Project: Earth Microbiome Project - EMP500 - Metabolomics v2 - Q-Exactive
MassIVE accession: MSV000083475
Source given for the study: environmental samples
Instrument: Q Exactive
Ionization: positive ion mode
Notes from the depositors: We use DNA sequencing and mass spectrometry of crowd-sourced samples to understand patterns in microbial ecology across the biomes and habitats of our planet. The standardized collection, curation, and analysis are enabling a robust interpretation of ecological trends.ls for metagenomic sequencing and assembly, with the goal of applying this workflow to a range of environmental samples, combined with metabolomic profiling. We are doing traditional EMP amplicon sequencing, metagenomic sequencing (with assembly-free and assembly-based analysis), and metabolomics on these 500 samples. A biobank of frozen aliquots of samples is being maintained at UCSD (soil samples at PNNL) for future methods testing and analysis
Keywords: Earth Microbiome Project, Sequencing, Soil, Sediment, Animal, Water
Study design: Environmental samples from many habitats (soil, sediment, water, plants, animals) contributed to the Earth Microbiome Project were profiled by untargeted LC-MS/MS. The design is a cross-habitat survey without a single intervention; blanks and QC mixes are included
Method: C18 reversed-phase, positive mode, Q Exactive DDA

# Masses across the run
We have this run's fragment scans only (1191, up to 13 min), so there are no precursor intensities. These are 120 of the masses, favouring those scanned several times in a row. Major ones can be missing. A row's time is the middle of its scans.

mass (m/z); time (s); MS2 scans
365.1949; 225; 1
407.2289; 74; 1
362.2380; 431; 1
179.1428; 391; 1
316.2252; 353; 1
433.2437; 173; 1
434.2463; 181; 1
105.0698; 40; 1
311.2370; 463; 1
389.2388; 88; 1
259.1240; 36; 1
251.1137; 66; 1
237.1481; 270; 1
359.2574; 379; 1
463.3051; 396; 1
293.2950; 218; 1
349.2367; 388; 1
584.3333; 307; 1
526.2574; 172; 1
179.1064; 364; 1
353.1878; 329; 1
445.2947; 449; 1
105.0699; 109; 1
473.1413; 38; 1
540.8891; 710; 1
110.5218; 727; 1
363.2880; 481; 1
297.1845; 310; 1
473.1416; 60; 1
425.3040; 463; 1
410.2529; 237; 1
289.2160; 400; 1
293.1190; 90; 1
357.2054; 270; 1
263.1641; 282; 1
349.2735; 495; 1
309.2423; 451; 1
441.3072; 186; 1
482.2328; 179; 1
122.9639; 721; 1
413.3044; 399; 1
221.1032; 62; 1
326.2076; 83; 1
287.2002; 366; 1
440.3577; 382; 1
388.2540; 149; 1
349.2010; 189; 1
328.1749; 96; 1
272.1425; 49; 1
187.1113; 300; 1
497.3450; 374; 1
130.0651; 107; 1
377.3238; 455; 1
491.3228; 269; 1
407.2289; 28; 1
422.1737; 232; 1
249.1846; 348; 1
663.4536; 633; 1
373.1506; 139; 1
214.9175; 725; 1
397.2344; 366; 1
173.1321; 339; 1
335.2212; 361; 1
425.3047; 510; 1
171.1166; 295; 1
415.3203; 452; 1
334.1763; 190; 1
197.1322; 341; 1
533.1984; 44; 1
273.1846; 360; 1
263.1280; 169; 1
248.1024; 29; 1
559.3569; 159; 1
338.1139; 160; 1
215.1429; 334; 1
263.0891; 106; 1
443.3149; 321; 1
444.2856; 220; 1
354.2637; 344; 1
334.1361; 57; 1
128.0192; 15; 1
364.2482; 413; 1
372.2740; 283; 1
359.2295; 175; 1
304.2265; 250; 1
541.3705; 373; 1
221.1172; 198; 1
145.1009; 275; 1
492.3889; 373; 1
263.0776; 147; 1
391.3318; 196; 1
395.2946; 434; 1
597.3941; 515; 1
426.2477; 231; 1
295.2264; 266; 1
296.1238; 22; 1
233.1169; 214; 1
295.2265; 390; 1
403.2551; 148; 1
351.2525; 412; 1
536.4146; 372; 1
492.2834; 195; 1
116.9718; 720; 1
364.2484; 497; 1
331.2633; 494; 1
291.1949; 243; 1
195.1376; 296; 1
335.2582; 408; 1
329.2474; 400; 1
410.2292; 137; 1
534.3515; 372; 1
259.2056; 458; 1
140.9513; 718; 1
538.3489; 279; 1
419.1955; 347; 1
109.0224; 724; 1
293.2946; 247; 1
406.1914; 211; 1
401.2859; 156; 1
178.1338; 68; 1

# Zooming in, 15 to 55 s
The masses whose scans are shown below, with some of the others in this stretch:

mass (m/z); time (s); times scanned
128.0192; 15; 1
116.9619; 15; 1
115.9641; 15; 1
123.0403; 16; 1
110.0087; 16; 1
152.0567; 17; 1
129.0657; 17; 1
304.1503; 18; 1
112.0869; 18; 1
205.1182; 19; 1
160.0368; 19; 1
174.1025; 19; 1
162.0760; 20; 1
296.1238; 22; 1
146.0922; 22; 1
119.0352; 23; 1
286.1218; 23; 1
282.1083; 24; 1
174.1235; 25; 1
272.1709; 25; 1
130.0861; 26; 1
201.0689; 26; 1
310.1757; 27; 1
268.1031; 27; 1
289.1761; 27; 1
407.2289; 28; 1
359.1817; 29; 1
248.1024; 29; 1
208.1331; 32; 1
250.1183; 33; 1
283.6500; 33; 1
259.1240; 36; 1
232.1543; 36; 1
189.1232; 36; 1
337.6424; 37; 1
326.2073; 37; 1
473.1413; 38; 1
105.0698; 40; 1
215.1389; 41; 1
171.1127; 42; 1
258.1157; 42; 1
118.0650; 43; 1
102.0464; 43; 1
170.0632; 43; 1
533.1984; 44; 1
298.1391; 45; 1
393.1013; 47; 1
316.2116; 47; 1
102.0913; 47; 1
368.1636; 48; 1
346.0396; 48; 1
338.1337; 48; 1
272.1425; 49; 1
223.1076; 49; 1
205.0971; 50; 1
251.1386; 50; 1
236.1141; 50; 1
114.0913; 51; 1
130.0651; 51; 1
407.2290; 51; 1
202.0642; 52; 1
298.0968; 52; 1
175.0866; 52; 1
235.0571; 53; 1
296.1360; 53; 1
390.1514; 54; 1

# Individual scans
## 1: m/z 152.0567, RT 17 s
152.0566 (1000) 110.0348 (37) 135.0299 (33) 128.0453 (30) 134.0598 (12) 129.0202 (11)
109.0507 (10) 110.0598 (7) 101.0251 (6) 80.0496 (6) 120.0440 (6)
Ion formula C5H6N5O+; adduct and structure open. Confidence 1.00. Likely class: Imidazopyrimidines.
Peak formulas, by exact mass:
  m/z 109.0507 C4H5N4+ (HNCO lost)
  m/z 110.0348 C4H4N3O+ (CH2N2 lost)
  m/z 135.0299 C5H3N4O+ (NH3 lost)
  m/z 152.0566 C5H6N5O+ (precursor)

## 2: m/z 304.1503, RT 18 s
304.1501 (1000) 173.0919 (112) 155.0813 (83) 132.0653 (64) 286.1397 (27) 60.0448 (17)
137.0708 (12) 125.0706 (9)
Ion formula C12H22N3O6+; adduct and structure open. Confidence 0.99.
Peak formulas, by exact mass:
  m/z 60.0448 C2H6NO+
  m/z 125.0706 C6H9N2O+ (C6H13NO5 lost)
  m/z 132.0653 C5H10NO3+ (C7H12N2O3 lost)
  m/z 137.0708 C7H9N2O+ (C5H13NO5 lost)
  m/z 155.0813 C7H11N2O2+ (C5H11NO4 lost)
  m/z 173.0919 C7H13N2O3+ (C5H9NO3 lost)
  m/z 286.1397 C12H20N3O5+ (H2O lost)
  m/z 304.1501 C12H22N3O6+ (precursor)

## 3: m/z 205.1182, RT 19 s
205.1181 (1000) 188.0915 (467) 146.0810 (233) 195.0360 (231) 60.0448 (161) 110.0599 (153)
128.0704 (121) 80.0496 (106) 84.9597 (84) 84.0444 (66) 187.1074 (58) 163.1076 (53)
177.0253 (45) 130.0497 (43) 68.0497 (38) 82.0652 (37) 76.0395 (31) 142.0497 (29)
C8H17N2O4+; most likely C8H16N2O4 as [M+H]+. No structure assigned. Confidence 0.97.
Peak formulas, by exact mass:
  m/z 60.0448 C2H6NO+ (C6H11NO3 lost)
  m/z 68.0497 C4H6N+ (C4H11NO4 lost)
  m/z 76.0395 C2H6NO2+ (C6H11NO2 lost)
  m/z 80.0496 C5H6N+
  m/z 82.0652 C5H8N+ (C3H9NO4 lost)
  m/z 84.0444 C4H6NO+ (C4H11NO3 lost)
  m/z 110.0599 C6H8NO+
  m/z 128.0704 C6H10NO2+ (C2H7NO2 lost)
  m/z 130.0497 C5H8NO3+ (C3H9NO lost)
  m/z 142.0497 C6H8NO3+
  m/z 146.0810 C6H12NO3+ (C2H5NO lost)
  m/z 163.1076 C6H15N2O3+ (C2H2O lost)
  m/z 187.1074 C8H15N2O3+ (H2O lost)
  m/z 188.0915 C8H14NO4+ (NH3 lost)
  m/z 205.1181 C8H17N2O4+ (precursor)
Possible structures for C8H16N2O4 [M+H]+ (probability):
  N-[6-(aminomethyl)-4,5-dihydroxyoxan-3-yl]acetamide, CC(=O)NC1COC(CN)C(O)C1O, p=9%
  CC(=O)NC1CNC(CO)C(O)C1O, p=8%
  not listed, p=83%

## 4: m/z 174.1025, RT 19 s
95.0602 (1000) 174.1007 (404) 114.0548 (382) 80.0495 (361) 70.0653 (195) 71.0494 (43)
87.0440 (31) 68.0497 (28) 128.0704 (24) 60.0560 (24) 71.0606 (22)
Ion formula C10H12N3+; adduct and structure open. Confidence 1.00.
Peak formulas, by exact mass:
  m/z 70.0653 C4H8N+ (C6H4N2 lost)
  m/z 80.0495 C5H6N+ (C5H6N2 lost)
  m/z 95.0602 C5H7N2+ (C5H5N lost)
  m/z 174.1007 C10H12N3+ (precursor)

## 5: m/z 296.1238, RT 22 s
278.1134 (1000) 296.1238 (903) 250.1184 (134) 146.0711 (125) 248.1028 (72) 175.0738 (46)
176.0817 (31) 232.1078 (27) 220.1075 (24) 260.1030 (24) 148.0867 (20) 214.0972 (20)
C13H18N3O5+; most likely C13H17N3O5 as [M+H]+. No structure assigned. Confidence 0.84.
Peak formulas, by exact mass:
  m/z 146.0711 C8H8N3+ (C5H10O5 lost)
  m/z 248.1028 C12H14N3O3+ (CH4O2 lost)
  m/z 250.1184 C12H16N3O3+ (CH2O2 lost)
  m/z 278.1134 C13H16N3O4+ (H2O lost)
  m/z 296.1238 C13H18N3O5+ (precursor)

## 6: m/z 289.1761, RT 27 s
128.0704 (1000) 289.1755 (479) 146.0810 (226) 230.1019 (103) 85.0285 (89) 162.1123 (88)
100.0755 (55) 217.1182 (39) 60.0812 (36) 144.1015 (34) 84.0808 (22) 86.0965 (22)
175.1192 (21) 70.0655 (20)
Best ion formula, uncertain: C13H25N2O5+. Confidence 0.59.
Peak formulas, by exact mass:
  m/z 85.0285 C4H5O2+
  m/z 100.0755 C5H10NO+ (C8H15NO4 lost)
  m/z 128.0704 C6H10NO2+ (C7H15NO3 lost)
  m/z 146.0810 C6H12NO3+ (C7H13NO2 lost)
  m/z 162.1123 C7H16NO3+ (C6H9NO2 lost)
  m/z 230.1019 C10H16NO5+ (C3H9N lost)
  m/z 289.1755 C13H25N2O5+ (precursor)
Possible structures for C13H24N2O5 [M+H]+ (probability):
  CN(C)C(=O)CCC(=O)OC(CC(=O)[O-])C[N+](C)(C)C (in silico), p=12%
  not listed, p=88%

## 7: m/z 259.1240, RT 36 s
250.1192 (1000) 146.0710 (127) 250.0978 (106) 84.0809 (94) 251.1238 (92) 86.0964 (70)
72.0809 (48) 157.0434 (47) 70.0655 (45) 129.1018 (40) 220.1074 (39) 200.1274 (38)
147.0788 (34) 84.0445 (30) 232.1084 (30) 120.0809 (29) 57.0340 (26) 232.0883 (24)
Fragments with one fitting formula: 86.0964 C5H12N+, 84.0809 C5H10N+.

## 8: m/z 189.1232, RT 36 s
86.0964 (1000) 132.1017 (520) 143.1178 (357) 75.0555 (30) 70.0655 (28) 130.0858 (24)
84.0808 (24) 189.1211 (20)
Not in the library, but it fragments like Gly-Val (CC(C)C(NC(=O)CN)C(=O)O) offset by +14.0157 = +CH2. Formula C8H16N2O3, [M+H]+. Probably one more CH2 (methylated form or homolog); the site is not known.
Peak formulas, by exact mass:
  m/z 70.0655 C4H8N+ (C4H9NO3 lost)
  m/z 84.0808 C5H10N+ (C3H7NO3 lost)
  m/z 86.0964 C5H12N+ (C3H5NO3 lost)
  m/z 130.0858 C6H12NO2+ (C2H5NO lost)
  m/z 132.1017 C6H14NO2+ (C2H3NO lost)
  m/z 143.1178 C7H15N2O+ (CH2O2 lost)
  m/z 189.1211 C8H17N2O3+ (precursor)

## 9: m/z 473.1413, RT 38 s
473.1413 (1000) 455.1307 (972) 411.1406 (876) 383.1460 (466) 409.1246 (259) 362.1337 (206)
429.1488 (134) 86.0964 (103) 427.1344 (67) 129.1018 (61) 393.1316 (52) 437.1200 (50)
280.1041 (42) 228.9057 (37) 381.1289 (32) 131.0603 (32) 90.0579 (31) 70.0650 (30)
Losses from the precursor: H2O to 455.1307, CH2O2 + H2O to 409.1246. Candidate ion formulas, none certain: C19H25N2O12+ 0.62. The first would be C19H24N2O12 as [M+H]+. If C19H25N2O12+: fragment formulas: 455.1307 C19H23N2O11+, 437.1200 C19H21N2O10+, 429.1488 C18H25N2O10+, 427.1344 C18H23N2O10+, 411.1406 C18H23N2O9+, 409.1246 C18H21N2O9+, 383.1460 C17H23N2O8+, 129.1018 C6H13N2O+, 86.0964 C5H12N+.

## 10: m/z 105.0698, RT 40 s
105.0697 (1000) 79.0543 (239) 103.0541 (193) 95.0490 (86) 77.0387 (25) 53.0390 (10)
Ion formula C8H9+; adduct and structure open.

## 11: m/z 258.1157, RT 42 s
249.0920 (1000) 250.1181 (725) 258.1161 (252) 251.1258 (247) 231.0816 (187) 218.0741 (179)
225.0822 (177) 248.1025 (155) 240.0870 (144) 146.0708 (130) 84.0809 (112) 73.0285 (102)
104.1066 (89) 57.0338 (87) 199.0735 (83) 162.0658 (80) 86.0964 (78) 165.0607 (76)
Best ion formula, uncertain: C12H20NO3S+. Another ion of the same compound would help confirm this. Some main peaks are unassigned, so the spectrum may be mixed.

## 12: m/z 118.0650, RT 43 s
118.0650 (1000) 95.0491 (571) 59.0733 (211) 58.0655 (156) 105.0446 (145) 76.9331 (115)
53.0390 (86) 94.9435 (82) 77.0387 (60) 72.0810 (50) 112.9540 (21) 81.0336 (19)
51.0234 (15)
Ion formula C8H8N+; adduct and structure open.

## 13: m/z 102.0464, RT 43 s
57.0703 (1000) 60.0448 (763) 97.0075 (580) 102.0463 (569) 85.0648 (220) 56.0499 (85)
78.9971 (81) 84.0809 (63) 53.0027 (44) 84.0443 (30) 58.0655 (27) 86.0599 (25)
Unknown.

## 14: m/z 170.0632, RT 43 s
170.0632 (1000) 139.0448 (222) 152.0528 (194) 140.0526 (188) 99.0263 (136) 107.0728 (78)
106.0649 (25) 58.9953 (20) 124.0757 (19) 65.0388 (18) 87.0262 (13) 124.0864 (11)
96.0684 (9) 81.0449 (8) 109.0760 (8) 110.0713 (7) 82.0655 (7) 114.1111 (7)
Ion formula C8H12NOS+; adduct and structure open. Confidence 1.00.
Peak formulas, by exact mass:
  m/z 58.9953 C2H3S+ (C6H9NO lost)
  m/z 65.0388 C5H5+ (C3H7NOS lost)
  m/z 87.0262 C4H7S+ (C4H5NO lost)
  m/z 99.0263 C5H7S+ (C3H5NO lost)
  m/z 106.0649 C7H8N+ (CH4OS lost)
  m/z 107.0728 C7H9N+•
  m/z 124.0757 C7H10NO+ (CH2S lost)
  m/z 139.0448 C7H9NS+•
  m/z 140.0526 C7H10NS+ (CH2O lost)
  m/z 152.0528 C8H10NS+ (H2O lost)
  m/z 170.0632 C8H12NOS+ (precursor)

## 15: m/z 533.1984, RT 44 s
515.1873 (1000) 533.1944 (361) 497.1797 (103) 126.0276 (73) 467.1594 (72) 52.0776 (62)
Ion formula C25H34NaO11+; adduct and structure open. Confidence 0.95.
Peak formulas, by exact mass:
  m/z 515.1873 C25H32NaO10+ (H2O lost)
  m/z 533.1944 C25H34NaO11+ (precursor)

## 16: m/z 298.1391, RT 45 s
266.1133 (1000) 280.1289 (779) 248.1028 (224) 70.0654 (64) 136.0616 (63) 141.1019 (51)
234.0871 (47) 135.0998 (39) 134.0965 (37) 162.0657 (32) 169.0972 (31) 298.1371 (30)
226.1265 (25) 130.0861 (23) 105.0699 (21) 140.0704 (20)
Best formula C13H19N3O5 as [M+H]+; not identified further.
Peak formulas, by exact mass:
  m/z 70.0654 C4H8N+
  m/z 141.1019 C7H13N2O+ (C6H7NO4 lost)
  m/z 234.0871 C11H12N3O3+
  m/z 248.1028 C12H14N3O3+
  m/z 266.1133 C12H16N3O4+ (CH4O lost)
  m/z 280.1289 C13H18N3O4+ (H2O lost)
  m/z 298.1371 C13H20N3O5+ (precursor)

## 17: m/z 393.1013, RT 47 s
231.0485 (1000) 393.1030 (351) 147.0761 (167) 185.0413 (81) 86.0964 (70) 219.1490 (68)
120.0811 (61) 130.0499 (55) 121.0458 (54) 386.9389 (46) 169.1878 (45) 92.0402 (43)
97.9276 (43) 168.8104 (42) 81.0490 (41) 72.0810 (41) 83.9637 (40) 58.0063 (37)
Losses from the precursor: C6H10O5 to 231.0485. Fragments with one fitting formula: 147.0761 C5H11N2O3+, 130.0499 C5H8NO3+, 120.0811 C8H10N+, 86.0964 C5H12N+.

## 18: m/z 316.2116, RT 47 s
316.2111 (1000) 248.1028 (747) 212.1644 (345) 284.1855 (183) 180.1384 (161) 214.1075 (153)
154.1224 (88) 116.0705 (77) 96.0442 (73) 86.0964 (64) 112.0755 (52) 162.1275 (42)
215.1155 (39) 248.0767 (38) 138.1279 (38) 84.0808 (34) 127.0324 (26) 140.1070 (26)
Best ion formula, uncertain: C16H30NO5+. Confidence 0.54.
Peak formulas, by exact mass:
  m/z 84.0808 C5H10N+
  m/z 86.0964 C5H12N+
  m/z 96.0442 C5H6NO+
  m/z 112.0755 C6H10NO+
  m/z 116.0705 C5H10NO2+
  m/z 138.1279 C9H16N+ (C7H14O5 lost)
  m/z 154.1224 C9H16NO+ (C7H14O4 lost)
  m/z 162.1275 C11H16N+
  m/z 180.1384 C11H18NO+ (C5H12O4 lost)
  m/z 212.1644 C12H22NO2+ (C4H8O3 lost)
  m/z 214.1075 C10H16NO4+ (C6H14O lost)
  m/z 284.1855 C15H26NO4+ (CH4O lost)
  m/z 316.2111 C16H30NO5+ (precursor)

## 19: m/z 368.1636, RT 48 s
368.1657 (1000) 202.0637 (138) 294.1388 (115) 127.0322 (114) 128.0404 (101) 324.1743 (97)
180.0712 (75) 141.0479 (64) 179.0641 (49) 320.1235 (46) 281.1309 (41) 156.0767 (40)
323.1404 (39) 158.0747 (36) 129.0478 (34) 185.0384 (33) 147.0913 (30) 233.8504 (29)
Losses from the precursor: CO2 to 324.1743. Fragments with one fitting formula: 156.0767 C6H10N3O2+, 147.0913 C9H11N2+. Candidate ion formulas, none certain: C17H26N3O4S+ 0.30.

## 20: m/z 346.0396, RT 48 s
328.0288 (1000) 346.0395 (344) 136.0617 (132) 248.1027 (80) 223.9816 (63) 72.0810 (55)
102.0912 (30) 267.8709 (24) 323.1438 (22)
The ion is best explained as C12H12NO11+.
Peak formulas, by exact mass:
  m/z 328.0288 C12H10NO10+ (H2O lost)
  m/z 346.0395 C12H12NO11+ (precursor)

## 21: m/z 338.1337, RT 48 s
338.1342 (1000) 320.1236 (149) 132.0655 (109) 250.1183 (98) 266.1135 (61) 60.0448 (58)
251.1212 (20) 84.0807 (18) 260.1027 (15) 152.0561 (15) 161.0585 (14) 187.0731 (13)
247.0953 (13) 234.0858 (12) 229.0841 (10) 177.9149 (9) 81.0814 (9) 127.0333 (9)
Losses from the precursor: H2O to 320.1236. Candidate ion formulas, none certain: C15H20N3O6+ 0.62. The first would be C15H19N3O6 as [M+H]+. If C15H20N3O6+: fragments: 320.1236 C15H18N3O5+, 266.1135 C12H16N3O4+, 260.1027 C13H14N3O3+, 250.1183 C12H16N3O3+, 152.0561 C4H10NO5+, 132.0655 C5H10NO3+, 84.0807 C5H10N+, 60.0448 C2H6NO+.

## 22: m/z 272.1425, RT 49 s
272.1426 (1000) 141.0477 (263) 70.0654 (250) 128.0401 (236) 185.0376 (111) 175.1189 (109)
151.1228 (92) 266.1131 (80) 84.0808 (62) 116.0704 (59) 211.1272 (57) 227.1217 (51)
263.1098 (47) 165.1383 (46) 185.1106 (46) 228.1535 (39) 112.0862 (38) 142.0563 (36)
Losses from the precursor: CO2 to 228.1535, CH3NO to 227.1217. Fragments with one fitting formula: 165.1383 C10H17N2+, 151.1228 C9H15N2+, 116.0704 C5H10NO2+, 112.0862 C5H10N3+, 84.0808 C5H10N+, 70.0654 C4H8N+. Commonly read as 84.0808 (lysine or pipecolate immonium), 70.0654 (proline immonium), though other structures fit. Candidate ion formulas, none certain: C12H22N3O2S+ 0.34.

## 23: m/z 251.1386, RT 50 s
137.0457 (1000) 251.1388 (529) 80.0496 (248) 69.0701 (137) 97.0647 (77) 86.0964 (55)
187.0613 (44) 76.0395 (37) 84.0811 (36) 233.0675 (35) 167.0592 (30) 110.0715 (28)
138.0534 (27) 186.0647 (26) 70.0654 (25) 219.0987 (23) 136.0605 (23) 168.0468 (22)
Ion formula C13H19N2O3+; adduct and structure open. This scan alone may not settle the call.

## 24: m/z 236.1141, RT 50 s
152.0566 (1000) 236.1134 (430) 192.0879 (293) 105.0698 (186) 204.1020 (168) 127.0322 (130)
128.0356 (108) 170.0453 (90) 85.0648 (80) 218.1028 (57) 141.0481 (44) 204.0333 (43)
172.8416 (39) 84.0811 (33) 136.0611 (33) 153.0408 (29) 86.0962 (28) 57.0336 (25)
Best ion formula, uncertain: C10H14N5O2+. Confidence 0.74.
Peak formulas, by exact mass:
  m/z 85.0648 C5H9O+ (C5H5N5O lost)
  m/z 152.0566 C5H6N5O+ (C5H8O lost)
  m/z 192.0879 C8H10N5O+ (C2H4O lost)
  m/z 218.1028 C10H12N5O+ (H2O lost)
  m/z 236.1134 C10H14N5O2+ (precursor)

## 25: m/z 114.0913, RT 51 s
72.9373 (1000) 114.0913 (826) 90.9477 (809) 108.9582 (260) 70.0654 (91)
Best ion formula, uncertain: C6H12NO+. Some main peaks are unassigned, so the spectrum may be mixed.

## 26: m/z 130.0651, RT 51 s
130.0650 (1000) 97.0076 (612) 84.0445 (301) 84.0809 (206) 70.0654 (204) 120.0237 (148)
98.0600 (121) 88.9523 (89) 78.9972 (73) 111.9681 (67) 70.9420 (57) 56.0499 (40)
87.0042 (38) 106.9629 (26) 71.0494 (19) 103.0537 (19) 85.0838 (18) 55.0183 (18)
Best ion formula, uncertain: C9H8N+. Possibly formed in the source. Some main peaks are unassigned, so the spectrum may be mixed.

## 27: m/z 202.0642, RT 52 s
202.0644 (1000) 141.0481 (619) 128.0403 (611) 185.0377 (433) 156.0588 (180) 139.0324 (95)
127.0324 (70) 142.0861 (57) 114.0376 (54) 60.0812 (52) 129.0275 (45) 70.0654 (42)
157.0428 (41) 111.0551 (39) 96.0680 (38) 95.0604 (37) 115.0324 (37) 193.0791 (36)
Tentatively Ovothiol A, Cn1cnc(S)c1CC(N)C(=O)O (C7H11N3O2S, [M+H]+). Confidence 0.53. Likely class: Carboxylic acids and derivatives.
Peak formulas, by exact mass:
  m/z 60.0812 C3H10N+ (C4H2N2O2S lost)
  m/z 70.0654 C4H8N+ (C3H4N2O2S lost)
  m/z 95.0604 C5H7N2+ (C2H5NO2S lost)
  m/z 111.0551 C5H7N2O+ (C2H5NOS lost)
  m/z 114.0376 C5H8NS+ (C2H4N2O2 lost)
  m/z 115.0324 C4H7N2S+ (C3H5NO2 lost)
  m/z 127.0324 C5H7N2S+ (C2H5NO2 lost)
  m/z 139.0324 C6H7N2S+ (CH5NO2 lost)
  m/z 141.0481 C6H9N2S+ (CH3NO2 lost)
  m/z 142.0861 C7H12NO2+ (N2S lost)
  m/z 156.0588 C6H10N3S+ (CH2O2 lost)
  m/z 157.0428 C6H9N2OS+ (CH3NO lost)
  m/z 185.0377 C7H9N2O2S+ (NH3 lost)
  m/z 202.0644 C7H12N3O2S+ (precursor)
Possible structures for C7H11N3O2S [M+H]+ (probability):
  Ovothiol A, Cn1cnc(S)c1CC(N)C(=O)O, p=53%
  Cn1cnc(CC(N)C(=O)O)c1S, p=9%
  Cn1c(CC(N)C(=O)O)c[nH]c1=S, p=5%
  not listed, p=33%

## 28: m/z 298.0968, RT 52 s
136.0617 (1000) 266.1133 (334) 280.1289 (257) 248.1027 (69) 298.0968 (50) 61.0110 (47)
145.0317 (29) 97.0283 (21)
[M+H]+ of C11H15N5O3S; a weak lead is 5'-methylthioadenosine, CSCC1OC(n2cnc3c(N)ncnc32)C(O)C1O or something close to it. Confidence 0.66.
Peak formulas, by exact mass:
  m/z 61.0110 C2H5S+
  m/z 136.0617 C5H6N5+ (C6H10O3S lost)
  m/z 298.0968 C11H16N5O3S+ (precursor)
Possible structures for C11H15N5O3S [M+H]+ (probability):
  5'-methylthioadenosine, CSCC1OC(n2cnc3c(N)ncnc32)C(O)C1O, p=47%
  not listed, p=53%

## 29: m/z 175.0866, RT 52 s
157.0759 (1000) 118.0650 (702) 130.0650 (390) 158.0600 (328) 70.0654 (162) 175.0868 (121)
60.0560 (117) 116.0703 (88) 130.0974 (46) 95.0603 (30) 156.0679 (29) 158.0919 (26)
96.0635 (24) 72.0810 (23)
Tentatively 2-amino-1-(1H-indol-3-yl)ethanone, NCC(=O)c1c[nH]c2ccccc12 (C10H10N2O, [M+H]+). Confidence 0.67.
Peak formulas, by exact mass:
  m/z 70.0654 C4H8N+ (C6H3NO lost)
  m/z 118.0650 C8H8N+ (C2H3NO lost)
  m/z 130.0650 C9H8N+ (CH3NO lost)
  m/z 157.0759 C10H9N2+ (H2O lost)
  m/z 158.0600 C10H8NO+ (NH3 lost)
  m/z 175.0868 C10H11N2O+ (precursor)
Possible structures for C10H10N2O [M+H]+ (probability):
  2-amino-1-(1H-indol-3-yl)ethanone, NCC(=O)c1c[nH]c2ccccc12, p=67%
  not listed, p=33%

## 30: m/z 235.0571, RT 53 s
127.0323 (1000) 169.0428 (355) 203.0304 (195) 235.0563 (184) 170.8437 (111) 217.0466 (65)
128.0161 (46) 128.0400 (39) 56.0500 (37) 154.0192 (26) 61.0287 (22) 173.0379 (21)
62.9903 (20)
Losses from the precursor: CH4O to 203.0304. Candidate ion formulas, none certain: C8H15N2O2S2+ 0.84. The first would be C8H14N2O2S2 as [M+H]+. If C8H15N2O2S2+: assigned ions: 217.0466 C8H13N2OS2+, 203.0304 C7H11N2OS2+, 169.0428 C7H9N2OS+, 128.0161 C5H6NOS+, 127.0323 C5H7N2S+.

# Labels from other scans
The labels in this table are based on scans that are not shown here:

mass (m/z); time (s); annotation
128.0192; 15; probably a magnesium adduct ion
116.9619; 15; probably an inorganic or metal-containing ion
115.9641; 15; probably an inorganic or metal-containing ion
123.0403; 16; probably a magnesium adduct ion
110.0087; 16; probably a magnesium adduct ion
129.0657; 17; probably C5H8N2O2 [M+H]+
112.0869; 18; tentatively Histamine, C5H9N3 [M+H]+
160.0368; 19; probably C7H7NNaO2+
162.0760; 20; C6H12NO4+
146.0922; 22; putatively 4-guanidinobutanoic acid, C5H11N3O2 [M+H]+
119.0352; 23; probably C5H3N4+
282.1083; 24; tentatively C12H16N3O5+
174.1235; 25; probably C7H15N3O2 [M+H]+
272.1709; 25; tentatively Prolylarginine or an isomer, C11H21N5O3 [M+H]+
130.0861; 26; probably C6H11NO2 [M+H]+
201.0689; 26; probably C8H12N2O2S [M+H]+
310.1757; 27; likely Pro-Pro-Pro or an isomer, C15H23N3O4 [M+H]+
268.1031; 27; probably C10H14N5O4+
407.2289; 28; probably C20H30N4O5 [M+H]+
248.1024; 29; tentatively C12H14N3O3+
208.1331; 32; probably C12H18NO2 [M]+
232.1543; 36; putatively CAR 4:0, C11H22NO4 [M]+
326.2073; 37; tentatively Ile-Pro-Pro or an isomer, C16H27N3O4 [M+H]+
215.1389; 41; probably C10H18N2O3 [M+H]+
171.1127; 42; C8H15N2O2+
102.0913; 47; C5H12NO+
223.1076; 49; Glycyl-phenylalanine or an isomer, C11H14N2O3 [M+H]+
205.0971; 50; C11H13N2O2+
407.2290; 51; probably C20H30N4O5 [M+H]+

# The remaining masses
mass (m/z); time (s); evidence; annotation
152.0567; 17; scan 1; C5H6N5O+
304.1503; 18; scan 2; C12H22N3O6+
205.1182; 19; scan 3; probably C8H16N2O4 [M+H]+
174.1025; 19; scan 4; C10H12N3+
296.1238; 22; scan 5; probably C13H17N3O5 [M+H]+
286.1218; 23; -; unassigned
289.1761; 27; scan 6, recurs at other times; tentatively C13H25N2O5+ (perhaps background, or a peak's tail)
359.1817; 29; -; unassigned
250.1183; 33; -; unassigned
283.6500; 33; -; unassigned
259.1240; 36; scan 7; unassigned
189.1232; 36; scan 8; probably C8H16N2O3 [M+H]+
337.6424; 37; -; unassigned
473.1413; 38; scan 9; unassigned
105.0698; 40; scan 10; probably C8H9+
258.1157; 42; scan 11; tentatively C12H20NO3S+ (the spectrum may be mixed)
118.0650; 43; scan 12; probably C8H8N+
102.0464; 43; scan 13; unassigned
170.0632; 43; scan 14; C8H12NOS+
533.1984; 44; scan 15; C25H34NaO11+
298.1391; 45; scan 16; probably C13H19N3O5 [M+H]+
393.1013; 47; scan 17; unassigned
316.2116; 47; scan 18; tentatively C16H30NO5+
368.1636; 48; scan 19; unassigned
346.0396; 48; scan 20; C12H12NO11+
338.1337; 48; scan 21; unassigned
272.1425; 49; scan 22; unassigned
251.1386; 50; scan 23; probably C13H19N2O3+
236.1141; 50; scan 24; tentatively C10H14N5O2+
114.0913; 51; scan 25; tentatively C6H12NO+ (the spectrum may be mixed)
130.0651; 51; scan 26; tentatively C9H8N+ (the spectrum may be mixed)
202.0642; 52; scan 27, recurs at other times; tentatively Ovothiol A, C7H11N3O2S [M+H]+ (perhaps background, or a peak's tail)
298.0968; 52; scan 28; tentatively 5'-methylthioadenosine or an isomer, C11H15N5O3S [M+H]+
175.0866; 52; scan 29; tentatively 2-amino-1-(1H-indol-3-yl)ethanone, C10H10N2O [M+H]+
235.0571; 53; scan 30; unassigned
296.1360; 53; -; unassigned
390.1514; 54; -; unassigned